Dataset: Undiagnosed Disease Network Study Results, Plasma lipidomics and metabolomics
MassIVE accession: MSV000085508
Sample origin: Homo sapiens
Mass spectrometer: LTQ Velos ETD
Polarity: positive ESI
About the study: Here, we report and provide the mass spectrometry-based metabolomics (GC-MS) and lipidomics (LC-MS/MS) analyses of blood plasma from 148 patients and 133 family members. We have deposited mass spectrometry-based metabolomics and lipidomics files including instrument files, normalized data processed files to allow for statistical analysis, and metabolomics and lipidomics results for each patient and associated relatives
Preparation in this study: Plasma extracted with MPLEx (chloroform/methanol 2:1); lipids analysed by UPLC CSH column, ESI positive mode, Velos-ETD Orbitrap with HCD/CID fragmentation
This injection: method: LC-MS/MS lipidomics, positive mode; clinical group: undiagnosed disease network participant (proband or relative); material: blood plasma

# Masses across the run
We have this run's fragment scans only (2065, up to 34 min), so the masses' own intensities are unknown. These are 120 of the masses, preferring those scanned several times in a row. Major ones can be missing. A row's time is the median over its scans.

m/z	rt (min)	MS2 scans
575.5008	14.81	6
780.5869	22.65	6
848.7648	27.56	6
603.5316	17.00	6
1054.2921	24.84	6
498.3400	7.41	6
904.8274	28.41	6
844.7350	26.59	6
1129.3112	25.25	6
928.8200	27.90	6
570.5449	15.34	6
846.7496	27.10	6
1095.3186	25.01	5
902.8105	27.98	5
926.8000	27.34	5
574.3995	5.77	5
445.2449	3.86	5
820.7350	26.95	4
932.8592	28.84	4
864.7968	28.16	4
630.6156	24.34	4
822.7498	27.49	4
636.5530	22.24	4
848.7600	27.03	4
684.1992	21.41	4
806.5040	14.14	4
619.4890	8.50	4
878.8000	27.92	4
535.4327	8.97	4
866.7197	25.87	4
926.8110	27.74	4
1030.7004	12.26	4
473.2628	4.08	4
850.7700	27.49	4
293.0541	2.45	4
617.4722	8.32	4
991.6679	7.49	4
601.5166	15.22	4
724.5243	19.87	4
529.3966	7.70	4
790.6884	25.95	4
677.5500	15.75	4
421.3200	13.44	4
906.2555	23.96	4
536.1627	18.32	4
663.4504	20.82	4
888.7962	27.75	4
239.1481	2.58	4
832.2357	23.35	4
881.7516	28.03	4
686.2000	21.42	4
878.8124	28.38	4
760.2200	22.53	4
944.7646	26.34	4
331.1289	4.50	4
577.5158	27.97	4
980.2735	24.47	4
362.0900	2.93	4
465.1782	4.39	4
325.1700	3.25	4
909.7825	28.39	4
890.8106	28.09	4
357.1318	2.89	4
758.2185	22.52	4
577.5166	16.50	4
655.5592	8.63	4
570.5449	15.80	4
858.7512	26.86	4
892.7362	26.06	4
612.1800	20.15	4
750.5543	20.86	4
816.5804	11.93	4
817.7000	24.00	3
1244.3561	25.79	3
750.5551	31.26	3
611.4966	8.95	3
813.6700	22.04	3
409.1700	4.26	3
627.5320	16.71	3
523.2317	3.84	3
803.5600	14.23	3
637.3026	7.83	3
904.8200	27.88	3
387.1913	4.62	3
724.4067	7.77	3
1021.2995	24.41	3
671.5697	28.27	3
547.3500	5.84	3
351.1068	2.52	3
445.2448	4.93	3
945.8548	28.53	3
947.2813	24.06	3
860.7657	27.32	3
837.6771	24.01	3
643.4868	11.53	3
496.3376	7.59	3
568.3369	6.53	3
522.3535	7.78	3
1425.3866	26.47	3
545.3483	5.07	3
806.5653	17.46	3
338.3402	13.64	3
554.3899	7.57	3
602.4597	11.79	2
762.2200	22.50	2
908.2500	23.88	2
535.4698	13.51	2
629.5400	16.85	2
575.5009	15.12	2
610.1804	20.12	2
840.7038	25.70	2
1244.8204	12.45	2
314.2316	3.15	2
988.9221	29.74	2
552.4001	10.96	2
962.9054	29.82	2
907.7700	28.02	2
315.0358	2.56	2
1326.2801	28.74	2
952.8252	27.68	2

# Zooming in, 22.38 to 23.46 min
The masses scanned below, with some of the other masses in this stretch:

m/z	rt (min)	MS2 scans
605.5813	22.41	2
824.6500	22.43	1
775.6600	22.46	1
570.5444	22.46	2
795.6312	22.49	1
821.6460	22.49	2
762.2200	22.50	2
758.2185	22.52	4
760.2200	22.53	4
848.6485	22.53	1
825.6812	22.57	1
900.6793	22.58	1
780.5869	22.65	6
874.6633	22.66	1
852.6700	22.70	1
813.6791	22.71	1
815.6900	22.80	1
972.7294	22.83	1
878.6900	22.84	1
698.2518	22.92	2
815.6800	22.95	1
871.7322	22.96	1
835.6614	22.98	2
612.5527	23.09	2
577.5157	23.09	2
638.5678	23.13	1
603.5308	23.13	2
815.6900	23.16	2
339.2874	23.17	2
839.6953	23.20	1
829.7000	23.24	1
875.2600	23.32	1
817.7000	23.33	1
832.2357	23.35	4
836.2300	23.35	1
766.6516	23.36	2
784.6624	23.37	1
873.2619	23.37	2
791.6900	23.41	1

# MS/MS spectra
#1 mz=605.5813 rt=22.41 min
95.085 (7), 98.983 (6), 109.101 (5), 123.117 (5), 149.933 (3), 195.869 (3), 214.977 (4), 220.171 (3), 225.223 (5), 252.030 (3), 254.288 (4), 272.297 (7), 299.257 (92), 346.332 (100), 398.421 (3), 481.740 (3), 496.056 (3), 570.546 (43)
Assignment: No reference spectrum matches. Formula: undetermined. Mass differences fit H2O + NH3 to 570.546. Small ions: 109.101 C8H13+, 95.085 C7H11+.

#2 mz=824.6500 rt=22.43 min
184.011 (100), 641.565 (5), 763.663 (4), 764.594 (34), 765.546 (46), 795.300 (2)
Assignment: Ion formula probably C48H91NO7P+. A better scan would help confirm this. Much of the strong signal is not assigned to this ion.

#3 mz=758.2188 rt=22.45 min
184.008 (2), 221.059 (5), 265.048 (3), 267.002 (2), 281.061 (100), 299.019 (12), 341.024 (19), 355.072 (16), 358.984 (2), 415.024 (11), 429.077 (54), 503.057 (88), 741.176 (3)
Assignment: Reads as siloxane background ion. A better scan would help confirm this. Estimated probability 0.93.

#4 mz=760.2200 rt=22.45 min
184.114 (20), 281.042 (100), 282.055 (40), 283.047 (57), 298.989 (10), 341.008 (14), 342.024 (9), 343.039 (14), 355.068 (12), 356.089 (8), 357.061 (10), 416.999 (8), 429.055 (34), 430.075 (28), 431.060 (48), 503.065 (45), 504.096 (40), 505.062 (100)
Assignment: Reads as siloxane background ion. A better scan would help confirm this. Estimated probability 0.93.

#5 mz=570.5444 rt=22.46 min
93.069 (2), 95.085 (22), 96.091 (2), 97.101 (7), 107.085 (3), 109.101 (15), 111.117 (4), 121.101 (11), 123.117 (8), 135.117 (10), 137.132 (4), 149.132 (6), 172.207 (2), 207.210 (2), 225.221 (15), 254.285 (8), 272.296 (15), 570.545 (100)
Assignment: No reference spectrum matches. Formula: undetermined. Small ions: 135.117 C10H15+, 123.117 C9H15+, 121.101 C9H13+, 109.101 C8H13+, 95.085 C7H11+.

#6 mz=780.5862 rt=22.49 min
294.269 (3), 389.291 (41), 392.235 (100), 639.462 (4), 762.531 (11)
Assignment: Ion formula probably C45H83NO7P+. Estimated probability 0.74. Likely class: Glycerophospholipids.

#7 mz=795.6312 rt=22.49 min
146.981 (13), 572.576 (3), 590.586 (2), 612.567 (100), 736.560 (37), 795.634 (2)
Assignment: Ion C44H89N2NaO6P+, likely [M+Na]+ of C44H89N2O6P; structure open. Estimated probability 0.76. Likely class: Sphingolipids.

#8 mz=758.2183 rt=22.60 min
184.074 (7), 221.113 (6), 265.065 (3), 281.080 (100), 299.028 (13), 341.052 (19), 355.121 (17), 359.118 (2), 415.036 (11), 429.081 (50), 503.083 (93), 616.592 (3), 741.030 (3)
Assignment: Reads as siloxane background ion. A better scan would help confirm this. Estimated probability 0.93.

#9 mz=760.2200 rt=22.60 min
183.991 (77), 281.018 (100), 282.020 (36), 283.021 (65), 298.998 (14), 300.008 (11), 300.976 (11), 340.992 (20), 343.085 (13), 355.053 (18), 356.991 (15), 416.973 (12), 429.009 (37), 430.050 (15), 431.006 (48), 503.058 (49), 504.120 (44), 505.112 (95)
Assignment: Reads as siloxane background ion. A better scan would help confirm this. Estimated probability 0.93.

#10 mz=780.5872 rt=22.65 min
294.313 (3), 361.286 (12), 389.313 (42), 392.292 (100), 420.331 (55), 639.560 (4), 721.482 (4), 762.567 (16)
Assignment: Ion formula probably C45H83NO7P+. A better scan would help confirm this.

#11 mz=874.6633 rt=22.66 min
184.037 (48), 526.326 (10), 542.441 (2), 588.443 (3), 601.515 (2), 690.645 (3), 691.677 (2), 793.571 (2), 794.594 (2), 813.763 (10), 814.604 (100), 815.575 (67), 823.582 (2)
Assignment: The ion is C52H93NO7P+. A better scan would help confirm this.

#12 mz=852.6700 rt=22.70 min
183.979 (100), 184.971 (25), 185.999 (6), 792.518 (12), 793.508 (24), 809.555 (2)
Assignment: Ion formula probably C50H93NO7P+. What was isolated is the M+2 isotope of that ion. Estimated probability 0.70.

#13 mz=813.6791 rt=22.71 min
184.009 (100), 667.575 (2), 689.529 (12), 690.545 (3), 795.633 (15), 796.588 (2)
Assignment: Ion formula probably C47H94N2O6P+. A better scan would help confirm this. Much of the strong signal is not assigned to this ion.

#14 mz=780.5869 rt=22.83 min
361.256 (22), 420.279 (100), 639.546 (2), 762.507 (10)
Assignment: Ion formula probably C45H83NO7P+. A better scan would help confirm this. Estimated probability 0.73.

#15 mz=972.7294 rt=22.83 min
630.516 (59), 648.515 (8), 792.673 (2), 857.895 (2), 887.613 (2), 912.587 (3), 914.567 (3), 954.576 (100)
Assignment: Ion formula probably C54H102NO13+. A better scan would help confirm this.

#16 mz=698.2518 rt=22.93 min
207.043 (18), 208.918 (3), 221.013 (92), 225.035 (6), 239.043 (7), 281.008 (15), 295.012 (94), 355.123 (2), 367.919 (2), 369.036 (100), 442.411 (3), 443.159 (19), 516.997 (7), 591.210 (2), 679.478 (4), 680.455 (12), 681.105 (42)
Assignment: Reads as siloxane background ion. A better scan would help confirm this. Estimated probability 0.93.

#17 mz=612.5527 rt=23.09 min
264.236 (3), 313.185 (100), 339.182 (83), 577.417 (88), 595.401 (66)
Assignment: Ion formula probably C37H74NO5+. A better scan would help confirm this. Much of the strong signal is not assigned to this ion.

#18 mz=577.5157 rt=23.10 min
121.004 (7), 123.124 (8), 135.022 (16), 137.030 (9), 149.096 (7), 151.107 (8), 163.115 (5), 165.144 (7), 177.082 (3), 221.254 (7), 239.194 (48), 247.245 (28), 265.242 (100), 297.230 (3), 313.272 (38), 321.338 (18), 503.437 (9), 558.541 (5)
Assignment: Ion formula probably C37H69O4+.

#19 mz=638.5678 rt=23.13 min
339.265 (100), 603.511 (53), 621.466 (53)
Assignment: Ion formula probably C39H76NO5+. Much of the strong signal is not assigned to this ion.

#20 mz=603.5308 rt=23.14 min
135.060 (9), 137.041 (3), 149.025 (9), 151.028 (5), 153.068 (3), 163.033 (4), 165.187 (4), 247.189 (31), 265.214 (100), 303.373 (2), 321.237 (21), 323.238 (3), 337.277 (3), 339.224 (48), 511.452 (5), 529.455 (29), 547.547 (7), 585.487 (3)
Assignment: The ion is C39H71O4+. A better scan would help confirm this.

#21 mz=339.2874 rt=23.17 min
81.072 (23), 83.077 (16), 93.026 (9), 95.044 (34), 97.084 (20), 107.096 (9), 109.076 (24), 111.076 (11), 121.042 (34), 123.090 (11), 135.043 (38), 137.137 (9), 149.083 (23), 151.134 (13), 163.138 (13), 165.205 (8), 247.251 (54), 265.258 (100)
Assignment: Ion formula probably C21H39O3+. A better scan would help confirm this. Much of the strong signal is not assigned to this ion.

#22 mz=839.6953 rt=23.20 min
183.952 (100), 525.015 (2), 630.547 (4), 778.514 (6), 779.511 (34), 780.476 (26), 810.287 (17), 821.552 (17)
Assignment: Ion formula probably C49H96N2O6P+. A better scan would help confirm this. Much of the strong signal is not assigned to this ion.

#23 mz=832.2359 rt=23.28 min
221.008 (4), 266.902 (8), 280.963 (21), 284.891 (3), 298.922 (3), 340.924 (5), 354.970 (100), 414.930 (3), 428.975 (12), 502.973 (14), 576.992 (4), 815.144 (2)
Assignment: Reads as siloxane background ion. A better scan would help confirm this. Estimated probability 0.93.

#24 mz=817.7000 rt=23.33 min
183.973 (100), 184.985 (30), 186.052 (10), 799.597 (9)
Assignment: Ion formula probably C47H96N2O6P+. What was isolated is the M+2 isotope of that ion.

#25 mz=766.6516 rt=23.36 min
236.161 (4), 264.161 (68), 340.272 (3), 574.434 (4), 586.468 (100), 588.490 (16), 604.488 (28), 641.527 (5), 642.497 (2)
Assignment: The ion is C46H88NO7+. A better scan would help confirm this.

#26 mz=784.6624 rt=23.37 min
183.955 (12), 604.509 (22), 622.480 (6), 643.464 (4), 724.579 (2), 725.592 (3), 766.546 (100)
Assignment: The ion is C46H90NO8+. A better scan would help confirm this. Much of the strong signal is not assigned to this ion.

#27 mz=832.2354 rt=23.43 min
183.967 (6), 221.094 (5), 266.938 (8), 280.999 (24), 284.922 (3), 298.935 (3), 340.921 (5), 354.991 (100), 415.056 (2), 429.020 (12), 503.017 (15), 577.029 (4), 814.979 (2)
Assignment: Reads as siloxane background ion. A better scan would help confirm this. Estimated probability 0.93.

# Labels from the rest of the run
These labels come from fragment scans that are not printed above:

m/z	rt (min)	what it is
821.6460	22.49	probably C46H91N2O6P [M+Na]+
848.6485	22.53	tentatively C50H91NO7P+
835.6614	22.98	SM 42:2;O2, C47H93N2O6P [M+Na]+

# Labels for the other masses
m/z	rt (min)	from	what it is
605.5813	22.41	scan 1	no label
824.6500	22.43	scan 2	tentatively C48H91NO7P+ (the spectrum may be mixed)
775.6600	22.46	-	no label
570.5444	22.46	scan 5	no label
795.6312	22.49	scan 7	probably C44H89N2O6P [M+Na]+
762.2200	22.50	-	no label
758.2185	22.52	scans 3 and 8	probably a siloxane background ion
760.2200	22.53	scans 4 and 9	probably a siloxane background ion
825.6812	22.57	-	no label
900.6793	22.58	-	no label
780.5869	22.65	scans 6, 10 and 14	tentatively C45H83NO7P+
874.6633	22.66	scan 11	probably C52H93NO7P+
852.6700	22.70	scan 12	perhaps an isotope peak of C50H93NO7P+
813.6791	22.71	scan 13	tentatively C47H94N2O6P+ (the spectrum may be mixed)
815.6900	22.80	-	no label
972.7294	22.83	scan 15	tentatively C54H102NO13+
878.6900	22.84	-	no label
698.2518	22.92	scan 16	probably a siloxane background ion
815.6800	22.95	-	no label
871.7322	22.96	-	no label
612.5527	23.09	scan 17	tentatively C37H74NO5+ (the spectrum may be mixed)
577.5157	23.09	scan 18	tentatively C37H69O4+
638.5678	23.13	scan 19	tentatively C39H76NO5+ (the spectrum may be mixed)
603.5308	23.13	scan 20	probably C39H71O4+
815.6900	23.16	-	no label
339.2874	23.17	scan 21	tentatively C21H39O3+ (the spectrum may be mixed)
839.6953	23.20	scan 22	tentatively C49H96N2O6P+ (the spectrum may be mixed)
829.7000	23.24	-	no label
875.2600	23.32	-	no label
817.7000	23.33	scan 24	perhaps an isotope peak of C47H96N2O6P+
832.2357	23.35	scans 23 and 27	probably a siloxane background ion
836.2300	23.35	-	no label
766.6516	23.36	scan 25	probably C46H88NO7+
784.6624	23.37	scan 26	probably C46H90NO8+ (the spectrum may be mixed)
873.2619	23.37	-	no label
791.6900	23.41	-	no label